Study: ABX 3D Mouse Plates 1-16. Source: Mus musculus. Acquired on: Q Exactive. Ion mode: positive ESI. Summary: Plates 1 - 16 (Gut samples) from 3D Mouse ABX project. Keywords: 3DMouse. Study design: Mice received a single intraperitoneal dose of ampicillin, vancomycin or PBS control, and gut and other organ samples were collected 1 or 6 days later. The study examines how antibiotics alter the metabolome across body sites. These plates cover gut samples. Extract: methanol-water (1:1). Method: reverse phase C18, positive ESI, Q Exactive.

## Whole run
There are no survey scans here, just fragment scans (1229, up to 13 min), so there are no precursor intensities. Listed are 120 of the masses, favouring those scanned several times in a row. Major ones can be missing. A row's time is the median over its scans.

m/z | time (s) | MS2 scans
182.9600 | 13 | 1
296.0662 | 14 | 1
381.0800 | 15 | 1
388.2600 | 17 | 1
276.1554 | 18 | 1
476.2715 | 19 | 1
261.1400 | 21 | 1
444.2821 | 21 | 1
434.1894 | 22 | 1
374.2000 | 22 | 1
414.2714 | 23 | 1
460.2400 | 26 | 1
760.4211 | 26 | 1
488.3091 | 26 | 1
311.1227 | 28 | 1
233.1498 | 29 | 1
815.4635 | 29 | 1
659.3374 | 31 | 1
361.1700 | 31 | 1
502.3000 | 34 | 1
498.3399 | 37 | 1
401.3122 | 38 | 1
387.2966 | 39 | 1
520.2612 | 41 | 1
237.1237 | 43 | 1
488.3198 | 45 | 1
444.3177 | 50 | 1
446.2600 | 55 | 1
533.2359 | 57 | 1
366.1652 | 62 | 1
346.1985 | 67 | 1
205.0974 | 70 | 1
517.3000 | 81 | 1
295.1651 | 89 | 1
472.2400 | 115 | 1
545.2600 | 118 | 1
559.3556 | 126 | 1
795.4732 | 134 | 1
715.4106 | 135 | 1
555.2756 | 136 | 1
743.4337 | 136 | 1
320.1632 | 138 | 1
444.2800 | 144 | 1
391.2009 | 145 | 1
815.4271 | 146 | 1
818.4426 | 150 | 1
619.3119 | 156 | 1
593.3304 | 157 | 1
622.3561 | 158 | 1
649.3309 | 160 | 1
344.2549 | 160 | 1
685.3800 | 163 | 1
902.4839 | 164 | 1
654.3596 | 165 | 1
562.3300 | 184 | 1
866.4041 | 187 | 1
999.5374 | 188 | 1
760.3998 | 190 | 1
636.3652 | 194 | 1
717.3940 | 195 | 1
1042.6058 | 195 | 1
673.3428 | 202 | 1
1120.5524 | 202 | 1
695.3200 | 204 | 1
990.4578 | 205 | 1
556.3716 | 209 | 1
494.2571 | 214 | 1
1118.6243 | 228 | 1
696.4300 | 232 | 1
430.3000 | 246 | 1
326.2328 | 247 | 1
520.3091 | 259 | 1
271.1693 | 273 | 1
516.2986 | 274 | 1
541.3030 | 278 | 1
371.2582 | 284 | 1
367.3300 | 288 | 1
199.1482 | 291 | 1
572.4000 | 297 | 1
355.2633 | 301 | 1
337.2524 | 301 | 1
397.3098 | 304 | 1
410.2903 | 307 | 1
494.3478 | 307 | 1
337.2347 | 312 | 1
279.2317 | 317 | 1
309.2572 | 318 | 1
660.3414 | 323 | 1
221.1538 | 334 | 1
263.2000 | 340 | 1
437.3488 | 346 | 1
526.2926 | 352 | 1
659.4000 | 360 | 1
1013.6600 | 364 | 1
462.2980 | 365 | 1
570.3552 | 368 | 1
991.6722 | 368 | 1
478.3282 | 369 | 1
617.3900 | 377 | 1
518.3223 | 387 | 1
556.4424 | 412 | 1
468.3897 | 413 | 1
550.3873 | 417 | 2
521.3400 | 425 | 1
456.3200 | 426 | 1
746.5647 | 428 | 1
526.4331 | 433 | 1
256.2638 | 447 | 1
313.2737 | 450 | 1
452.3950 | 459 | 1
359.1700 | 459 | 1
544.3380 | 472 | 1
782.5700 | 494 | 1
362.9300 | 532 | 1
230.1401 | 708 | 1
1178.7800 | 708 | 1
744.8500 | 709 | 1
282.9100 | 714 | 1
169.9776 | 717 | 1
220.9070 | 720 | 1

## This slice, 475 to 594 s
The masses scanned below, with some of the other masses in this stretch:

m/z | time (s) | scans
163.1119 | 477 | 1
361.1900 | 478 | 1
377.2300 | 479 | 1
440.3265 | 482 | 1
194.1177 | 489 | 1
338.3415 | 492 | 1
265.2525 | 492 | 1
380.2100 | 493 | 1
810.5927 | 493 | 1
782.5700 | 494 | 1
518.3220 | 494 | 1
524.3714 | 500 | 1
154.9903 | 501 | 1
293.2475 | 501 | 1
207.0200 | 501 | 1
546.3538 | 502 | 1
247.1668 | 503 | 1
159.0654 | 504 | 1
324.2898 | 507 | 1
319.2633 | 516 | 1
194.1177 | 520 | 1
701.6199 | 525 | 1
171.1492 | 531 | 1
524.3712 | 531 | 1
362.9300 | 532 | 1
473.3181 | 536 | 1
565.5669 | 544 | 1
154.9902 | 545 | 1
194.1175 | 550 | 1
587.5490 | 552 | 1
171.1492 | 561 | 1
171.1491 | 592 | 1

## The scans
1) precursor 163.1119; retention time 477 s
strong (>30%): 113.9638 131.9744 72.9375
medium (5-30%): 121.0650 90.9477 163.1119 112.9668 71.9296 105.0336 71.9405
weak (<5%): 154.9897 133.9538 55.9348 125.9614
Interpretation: Likely inorganic or metal-containing ion.

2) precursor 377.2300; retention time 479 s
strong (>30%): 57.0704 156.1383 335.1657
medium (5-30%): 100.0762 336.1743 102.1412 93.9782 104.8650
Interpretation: Tentative composition C20H34NaO5+. This ion alone may not settle the call.
Peak formulas, by exact mass:
  m/z 57.0704 C4H9+

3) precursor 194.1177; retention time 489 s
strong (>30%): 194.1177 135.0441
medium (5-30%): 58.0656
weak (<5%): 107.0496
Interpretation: Tentatively (4-carboxyphenyl)methyl-trimethylazanium, C[N+](C)(C)Cc1ccc(C(=O)O)cc1 (C11H16NO2, [M]+).
Peak formulas, by exact mass:
  m/z 58.0656 C3H8N+
  m/z 135.0441 C8H7O2+ (C3H9N lost)
  m/z 194.1177 C11H16NO2+ precursor
Candidates for C11H16NO2 [M]+, with the chance of each:
  (4-carboxyphenyl)methyl-trimethylazanium, C[N+](C)(C)Cc1ccc(C(=O)O)cc1 0.58
  (3-carboxyphenyl)methyl-trimethylazanium, C[N+](C)(C)Cc1cccc(C(=O)O)c1 0.06
  something else 0.36

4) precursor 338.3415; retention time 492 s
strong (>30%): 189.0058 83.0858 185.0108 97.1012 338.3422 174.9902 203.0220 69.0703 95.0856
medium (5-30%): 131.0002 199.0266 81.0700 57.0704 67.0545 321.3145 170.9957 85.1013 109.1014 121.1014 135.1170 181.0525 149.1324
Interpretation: Composition C22H44NO+; not identified further. Class: Fatty Acyls.
Peak formulas, by exact mass:
  m/z 57.0704 C4H9+
  m/z 67.0545 C5H7+
  m/z 69.0703 C5H9+
  m/z 81.0700 C6H9+
  m/z 83.0858 C6H11+
  m/z 85.1013 C6H13+
  m/z 95.0856 C7H11+
  m/z 97.1012 C7H13+
  m/z 109.1014 C8H13+
  m/z 121.1014 C9H13+
  m/z 135.1170 C10H15+
  m/z 149.1324 C11H17+
  m/z 321.3145 C22H41O+ (NH3 lost)
  m/z 338.3422 C22H44NO+ precursor

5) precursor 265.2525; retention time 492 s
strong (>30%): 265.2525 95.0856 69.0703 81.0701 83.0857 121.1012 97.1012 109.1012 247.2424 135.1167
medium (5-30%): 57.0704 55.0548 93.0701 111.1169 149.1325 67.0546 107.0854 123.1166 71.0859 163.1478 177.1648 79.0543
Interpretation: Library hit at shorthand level: FA 18:1 | C18H34O2 | [M+H-H2O]+. Belongs to fatty acid.
Peak formulas, by exact mass:
  m/z 55.0548 C4H7+
  m/z 57.0704 C4H9+
  m/z 67.0546 C5H7+
  m/z 69.0703 C5H9+
  m/z 71.0859 C5H11+
  m/z 79.0543 C6H7+
  m/z 81.0701 C6H9+
  m/z 83.0857 C6H11+
  m/z 93.0701 C7H9+
  m/z 95.0856 C7H11+
  m/z 97.1012 C7H13+
  m/z 107.0854 C8H11+
  m/z 109.1012 C8H13+
  m/z 111.1169 C8H15+
  m/z 121.1012 C9H13+
  m/z 123.1166 C9H15+
  m/z 135.1167 C10H15+
  m/z 149.1325 C11H17+
  m/z 163.1478 C12H19+
  m/z 177.1648 C13H21+ (C5H12O lost)
  m/z 247.2424 C18H31+ (H2O lost)
  m/z 265.2525 C18H33O+ precursor

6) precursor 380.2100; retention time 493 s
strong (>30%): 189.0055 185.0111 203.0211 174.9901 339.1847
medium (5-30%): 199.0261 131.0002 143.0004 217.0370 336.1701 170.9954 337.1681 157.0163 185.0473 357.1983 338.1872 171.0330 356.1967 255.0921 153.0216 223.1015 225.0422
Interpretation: Likely metal adduct ion.

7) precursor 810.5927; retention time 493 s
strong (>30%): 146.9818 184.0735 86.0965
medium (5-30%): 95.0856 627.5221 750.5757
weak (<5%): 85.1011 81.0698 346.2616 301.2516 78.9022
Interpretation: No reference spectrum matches. No confident formula. Fragments with one fitting formula: 95.0856 C7H11+, 86.0965 C5H12N+.

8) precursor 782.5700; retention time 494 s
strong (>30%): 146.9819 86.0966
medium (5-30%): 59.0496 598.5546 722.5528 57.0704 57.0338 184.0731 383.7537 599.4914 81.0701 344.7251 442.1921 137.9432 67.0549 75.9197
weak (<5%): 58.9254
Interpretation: Tentative composition C42H82NNaO8P+. Class: Glycerophospholipids. A better scan would help confirm this.
Peak formulas, by exact mass:
  m/z 57.0338 C3H5O+
  m/z 57.0704 C4H9+
  m/z 59.0496 C3H7O+
  m/z 67.0549 C5H7+
  m/z 81.0701 C6H9+
  m/z 86.0966 C5H12N+
  m/z 146.9819 C2H5NaO4P+

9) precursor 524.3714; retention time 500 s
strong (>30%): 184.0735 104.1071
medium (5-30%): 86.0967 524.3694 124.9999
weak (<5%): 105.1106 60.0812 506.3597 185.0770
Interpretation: lysophosphatidylcholine; LPC 18:0; C26H54NO7P; [M+H]+.
Peak formulas, by exact mass:
  m/z 86.0967 C5H12N+
  m/z 104.1071 C5H14NO+
  m/z 124.9999 C2H6O4P+
  m/z 184.0735 C5H15NO4P+
  m/z 524.3694 C26H55NO7P+ precursor

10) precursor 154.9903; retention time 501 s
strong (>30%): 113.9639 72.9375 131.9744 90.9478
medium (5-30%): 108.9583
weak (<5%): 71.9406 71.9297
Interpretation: Likely inorganic or metal-containing ion.

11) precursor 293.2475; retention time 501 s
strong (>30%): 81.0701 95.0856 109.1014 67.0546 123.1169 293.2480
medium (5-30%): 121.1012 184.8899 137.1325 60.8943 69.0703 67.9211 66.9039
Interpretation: Composition C19H33O2+; not identified further. Class: Fatty Acyls.
Peak formulas, by exact mass:
  m/z 67.0546 C5H7+
  m/z 69.0703 C5H9+
  m/z 81.0701 C6H9+
  m/z 95.0856 C7H11+
  m/z 109.1014 C8H13+
  m/z 121.1012 C9H13+
  m/z 123.1169 C9H15+
  m/z 137.1325 C10H17+
  m/z 293.2480 C19H33O2+ precursor

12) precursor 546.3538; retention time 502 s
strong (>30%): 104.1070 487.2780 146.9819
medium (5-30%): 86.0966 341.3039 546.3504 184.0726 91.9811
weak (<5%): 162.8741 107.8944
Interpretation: C26H54NNaO7P+; most likely C26H54NO7P as [M+Na]+. No structure assigned. Class: Glycerophospholipids.
Peak formulas, by exact mass:
  m/z 86.0966 C5H12N+
  m/z 104.1070 C5H14NO+
  m/z 146.9819 C2H5NaO4P+
  m/z 341.3039 C21H41O3+
  m/z 487.2780 C23H45NaO7P+ (C3H9N lost)
  m/z 546.3504 C26H54NNaO7P+ precursor

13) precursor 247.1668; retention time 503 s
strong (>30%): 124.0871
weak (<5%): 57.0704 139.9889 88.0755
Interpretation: Tentative composition C12H19N6+. A better scan would help confirm this.
Peak formulas, by exact mass:
  m/z 124.0871 C6H10N3+

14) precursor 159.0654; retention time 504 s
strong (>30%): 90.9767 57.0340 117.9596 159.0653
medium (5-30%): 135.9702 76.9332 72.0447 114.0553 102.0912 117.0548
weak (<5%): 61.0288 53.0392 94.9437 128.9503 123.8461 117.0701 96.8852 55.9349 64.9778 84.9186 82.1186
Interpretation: Tentative composition C7H11O4+.

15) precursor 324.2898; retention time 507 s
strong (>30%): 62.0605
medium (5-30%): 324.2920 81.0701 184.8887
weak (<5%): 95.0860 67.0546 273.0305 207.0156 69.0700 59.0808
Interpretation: NAE 18:2, C20H37NO2, [M+H]+; N-acylethanolamine by its class-specific fragments.
Peak formulas, by exact mass:
  m/z 62.0605 C2H8NO+
  m/z 67.0546 C5H7+
  m/z 81.0701 C6H9+
  m/z 95.0860 C7H11+
  m/z 324.2920 C20H38NO2+ precursor

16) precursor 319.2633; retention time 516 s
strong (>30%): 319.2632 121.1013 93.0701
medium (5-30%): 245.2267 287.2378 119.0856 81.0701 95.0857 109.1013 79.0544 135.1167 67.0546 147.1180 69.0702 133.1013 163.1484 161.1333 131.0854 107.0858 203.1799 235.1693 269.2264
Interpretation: Tentatively the lipid FA 20:3;O methyl ester (C21H36O3, [M+H-H2O]+).
Peak formulas, by exact mass:
  m/z 67.0546 C5H7+
  m/z 69.0702 C5H9+
  m/z 79.0544 C6H7+
  m/z 81.0701 C6H9+
  m/z 93.0701 C7H9+
  m/z 95.0857 C7H11+
  m/z 107.0858 C8H11+
  m/z 109.1013 C8H13+
  m/z 119.0856 C9H11+
  m/z 121.1013 C9H13+
  m/z 131.0854 C10H11+
  m/z 133.1013 C10H13+
  m/z 135.1167 C10H15+
  m/z 147.1180 C11H15+
  m/z 161.1333 C12H17+
  m/z 163.1484 C12H19+
  m/z 203.1799 C15H23+
  m/z 235.1693 C15H23O2+ (C6H12 lost)
  m/z 245.2267 C18H29+ (C3H6O2 lost)
  m/z 269.2264 C20H29+
  m/z 287.2378 C20H31O+ (CH4O lost)
  m/z 319.2632 C21H35O2+ precursor

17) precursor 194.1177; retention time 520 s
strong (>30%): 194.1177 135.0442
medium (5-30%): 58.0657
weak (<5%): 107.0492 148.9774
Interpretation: Tentatively (4-carboxyphenyl)methyl-trimethylazanium, C[N+](C)(C)Cc1ccc(C(=O)O)cc1 (C11H16NO2, [M]+).
Peak formulas, by exact mass:
  m/z 58.0657 C3H8N+
  m/z 107.0492 C7H7O+ (C4H9NO lost)
  m/z 135.0442 C8H7O2+ (C3H9N lost)
  m/z 194.1177 C11H16NO2+ precursor
Candidates for C11H16NO2 [M]+, with the chance of each:
  (4-carboxyphenyl)methyl-trimethylazanium, C[N+](C)(C)Cc1ccc(C(=O)O)cc1 0.58
  (3-carboxyphenyl)methyl-trimethylazanium, C[N+](C)(C)Cc1cccc(C(=O)O)c1 0.06
  something else 0.36

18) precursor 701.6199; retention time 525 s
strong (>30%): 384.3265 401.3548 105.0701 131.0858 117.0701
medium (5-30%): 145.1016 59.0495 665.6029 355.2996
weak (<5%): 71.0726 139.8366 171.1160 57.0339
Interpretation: Tentatively CCCCCCC(O)CCCCCCCCCCC(=O)NCc1cccc(CNC(=O)CCCCCCCCCCC(O)CCCCCC)c1 or a related isomer (C44H80N2O4, [M+H]+). Class: Fatty Acyls.
Peak formulas, by exact mass:
  m/z 59.0495 C3H7O+
  m/z 105.0701 C8H9+
  m/z 117.0701 C9H9+
  m/z 131.0858 C10H11+
  m/z 145.1016 C11H13+
  m/z 355.2996 C25H39O+
  m/z 384.3265 C26H42NO+
  m/z 401.3548 C26H45N2O+

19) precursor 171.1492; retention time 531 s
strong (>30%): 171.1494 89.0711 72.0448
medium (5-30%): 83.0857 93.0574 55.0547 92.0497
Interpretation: C9H19N2O+; most likely C9H18N2O as [M+H]+. No structure assigned.
Peak formulas, by exact mass:
  m/z 55.0547 C4H7+
  m/z 72.0448 C3H6NO+ (C6H13N lost)
  m/z 83.0857 C6H11+ (C3H8N2O lost)
  m/z 89.0711 C3H9N2O+ (C6H10 lost)
  m/z 92.0497 C6H6N+
  m/z 171.1494 C9H19N2O+ precursor
Candidates for C9H18N2O [M+H]+, with the chance of each:
  3-Cyclohexyl-1,1-dimethylurea, CN(C)C(=O)NC1CCCCC1 0.28
  something else 0.72

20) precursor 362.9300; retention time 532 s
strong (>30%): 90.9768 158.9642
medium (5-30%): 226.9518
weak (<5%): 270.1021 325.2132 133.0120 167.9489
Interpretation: Likely salt cluster ion.

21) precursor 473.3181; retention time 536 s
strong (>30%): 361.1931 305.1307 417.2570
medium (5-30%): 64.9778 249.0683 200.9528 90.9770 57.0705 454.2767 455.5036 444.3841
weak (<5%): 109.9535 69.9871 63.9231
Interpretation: C29H46O3P+; most likely C29H45O3P as [M+H]+. No structure assigned.
Peak formulas, by exact mass:
  m/z 57.0705 C4H9+
  m/z 249.0683 C13H14O3P+
  m/z 305.1307 C17H22O3P+
  m/z 361.1931 C21H30O3P+
  m/z 417.2570 C25H38O3P+ (C4H8 lost)
Candidates for C29H45O3P [M+H]+, with the chance of each:
  CC(C)(C)c1ccc(OP(C)(=O)Oc2ccc(C(C)(C)C)cc2C(C)(C)C)c(C(C)(C)C)c1 0.25
  bis(2,4-ditert-butylphenyl) methyl phosphite, COP(Oc1ccc(C(C)(C)C)cc1C(C)(C)C)Oc1ccc(C(C)(C)C)cc1C(C)(C)C 0.14
  Cc1cc(C(C)(C)C)c(OP(O)Oc2ccc(C(C)(C)C)cc2C(C)(C)C)c(C(C)(C)C)c1 0.11
  something else 0.50

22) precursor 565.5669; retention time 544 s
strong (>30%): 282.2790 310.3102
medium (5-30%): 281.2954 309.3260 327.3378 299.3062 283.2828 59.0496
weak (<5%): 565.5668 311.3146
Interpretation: [M+H]+ of C36H72N2O2; probably N-[2-(hexadecanoylamino)ethyl]octadecanamide, CCCCCCCCCCCCCCCCCC(=O)NCCNC(=O)CCCCCCCCCCCCCCC or a near isomer. Class: Fatty Acyls.
Peak formulas, by exact mass:
  m/z 59.0496 C3H7O+
  m/z 281.2954 C18H37N2+
  m/z 282.2790 C18H36NO+
  m/z 299.3062 C18H39N2O+
  m/z 309.3260 C20H41N2+
  m/z 310.3102 C20H40NO+
  m/z 327.3378 C20H43N2O+
  m/z 565.5668 C36H73N2O2+ precursor

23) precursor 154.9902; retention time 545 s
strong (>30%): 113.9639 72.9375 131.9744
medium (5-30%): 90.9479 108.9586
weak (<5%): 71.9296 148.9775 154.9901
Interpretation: Likely inorganic or metal-containing ion.

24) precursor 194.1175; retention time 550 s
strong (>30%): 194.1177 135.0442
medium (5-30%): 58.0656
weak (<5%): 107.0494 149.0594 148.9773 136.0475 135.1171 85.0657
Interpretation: Tentatively (4-carboxyphenyl)methyl-trimethylazanium, C[N+](C)(C)Cc1ccc(C(=O)O)cc1 (C11H16NO2, [M]+).
Peak formulas, by exact mass:
  m/z 58.0656 C3H8N+
  m/z 135.0442 C8H7O2+ (C3H9N lost)
  m/z 194.1177 C11H16NO2+ precursor
Candidates for C11H16NO2 [M]+, with the chance of each:
  (4-carboxyphenyl)methyl-trimethylazanium, C[N+](C)(C)Cc1ccc(C(=O)O)cc1 0.58
  (3-carboxyphenyl)methyl-trimethylazanium, C[N+](C)(C)Cc1cccc(C(=O)O)c1 0.06
  something else 0.36

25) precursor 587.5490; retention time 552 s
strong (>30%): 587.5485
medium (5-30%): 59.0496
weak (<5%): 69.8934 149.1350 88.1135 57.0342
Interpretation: [M+Na]+ of C36H72N2O2; probably N-[2-(hexadecanoylamino)ethyl]octadecanamide, CCCCCCCCCCCCCCCCCC(=O)NCCNC(=O)CCCCCCCCCCCCCCC or a near isomer. Class: Fatty Acyls. This ion alone may not settle the call.
Peak formulas, by exact mass:
  m/z 57.0342 C3H5O+
  m/z 59.0496 C3H7O+
  m/z 587.5485 C36H72N2NaO2+ precursor

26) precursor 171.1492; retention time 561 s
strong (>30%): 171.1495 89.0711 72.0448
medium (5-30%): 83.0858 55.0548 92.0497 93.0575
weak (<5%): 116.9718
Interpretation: C9H19N2O+; most likely C9H18N2O as [M+H]+. No structure assigned.
Peak formulas, by exact mass:
  m/z 55.0548 C4H7+
  m/z 72.0448 C3H6NO+ (C6H13N lost)
  m/z 83.0858 C6H11+ (C3H8N2O lost)
  m/z 89.0711 C3H9N2O+ (C6H10 lost)
  m/z 92.0497 C6H6N+
  m/z 171.1495 C9H19N2O+ precursor
Candidates for C9H18N2O [M+H]+, with the chance of each:
  3-Cyclohexyl-1,1-dimethylurea, CN(C)C(=O)NC1CCCCC1 0.28
  something else 0.72

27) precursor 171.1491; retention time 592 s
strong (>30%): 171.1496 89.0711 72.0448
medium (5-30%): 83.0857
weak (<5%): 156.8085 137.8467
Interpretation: C9H19N2O+; most likely C9H18N2O as [M+H]+. No structure assigned.
Peak formulas, by exact mass:
  m/z 72.0448 C3H6NO+ (C6H13N lost)
  m/z 83.0857 C6H11+ (C3H8N2O lost)
  m/z 89.0711 C3H9N2O+ (C6H10 lost)
  m/z 171.1496 C9H19N2O+ precursor
Candidates for C9H18N2O [M+H]+, with the chance of each:
  3-Cyclohexyl-1,1-dimethylurea, CN(C)C(=O)NC1CCCCC1 0.28
  something else 0.72

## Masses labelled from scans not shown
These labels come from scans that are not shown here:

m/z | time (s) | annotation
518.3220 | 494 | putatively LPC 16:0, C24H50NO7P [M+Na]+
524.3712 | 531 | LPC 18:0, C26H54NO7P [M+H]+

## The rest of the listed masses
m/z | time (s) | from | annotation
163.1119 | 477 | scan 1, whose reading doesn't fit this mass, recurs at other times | unknown (perhaps background, or a peak's tail)
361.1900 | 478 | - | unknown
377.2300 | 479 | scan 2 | tentatively C20H34NaO5+
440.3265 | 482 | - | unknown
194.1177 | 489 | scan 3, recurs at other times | tentatively (4-carboxyphenyl)methyl-trimethylazanium, C11H16NO2 [M]+, usually a lab contaminant (perhaps background, or a peak's tail)
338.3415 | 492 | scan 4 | C22H44NO+
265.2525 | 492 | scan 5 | putatively FA 18:1, C18H34O2 [M+H-H2O]+
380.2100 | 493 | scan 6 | probably a metal adduct ion
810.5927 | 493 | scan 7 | unknown
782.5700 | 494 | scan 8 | tentatively C42H82NNaO8P+
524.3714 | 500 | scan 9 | LPC 18:0, C26H54NO7P [M+H]+
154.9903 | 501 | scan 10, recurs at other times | probably an inorganic or metal-containing ion (perhaps background, or a peak's tail)
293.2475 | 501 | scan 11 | C19H33O2+
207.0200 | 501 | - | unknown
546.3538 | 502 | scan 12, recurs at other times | probably C26H54NO7P [M+Na]+ (perhaps background, or a peak's tail)
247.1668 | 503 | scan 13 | tentatively C12H19N6+
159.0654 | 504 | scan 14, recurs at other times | tentatively C7H11O4+ (perhaps background, or a peak's tail)
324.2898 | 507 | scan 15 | NAE 18:2, C20H37NO2 [M+H]+
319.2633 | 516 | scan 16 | tentatively FA 20:3;O methyl ester, C21H36O3 [M+H-H2O]+
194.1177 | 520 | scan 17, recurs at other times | tentatively (4-carboxyphenyl)methyl-trimethylazanium, C11H16NO2 [M]+, usually a lab contaminant (perhaps background, or a peak's tail)
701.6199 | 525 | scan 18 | tentatively CCCCCCC(O)CCCCCCCCCCC(=O)NCc1cccc(CNC(=O)CCCCCCCCCCC(O)CCCCCC)c1 or an isomer, C44H80N2O4 [M+H]+, usually a lab contaminant
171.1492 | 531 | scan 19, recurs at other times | probably C9H18N2O [M+H]+ (perhaps background, or a peak's tail)
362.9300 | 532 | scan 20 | probably a salt cluster ion
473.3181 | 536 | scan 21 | probably C29H45O3P [M+H]+
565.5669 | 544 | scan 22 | likely N-[2-(hexadecanoylamino)ethyl]octadecanamide or an isomer, C36H72N2O2 [M+H]+, usually a lab contaminant
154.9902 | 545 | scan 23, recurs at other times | probably an inorganic or metal-containing ion (perhaps background, or a peak's tail)
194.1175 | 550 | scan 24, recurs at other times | tentatively (4-carboxyphenyl)methyl-trimethylazanium, C11H16NO2 [M]+, usually a lab contaminant (perhaps background, or a peak's tail)
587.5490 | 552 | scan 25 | likely N-[2-(hexadecanoylamino)ethyl]octadecanamide or an isomer, C36H72N2O2 [M+Na]+, usually a lab contaminant
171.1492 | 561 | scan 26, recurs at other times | probably C9H18N2O [M+H]+ (perhaps background, or a peak's tail)
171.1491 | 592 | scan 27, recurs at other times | probably C9H18N2O [M+H]+ (perhaps background, or a peak's tail)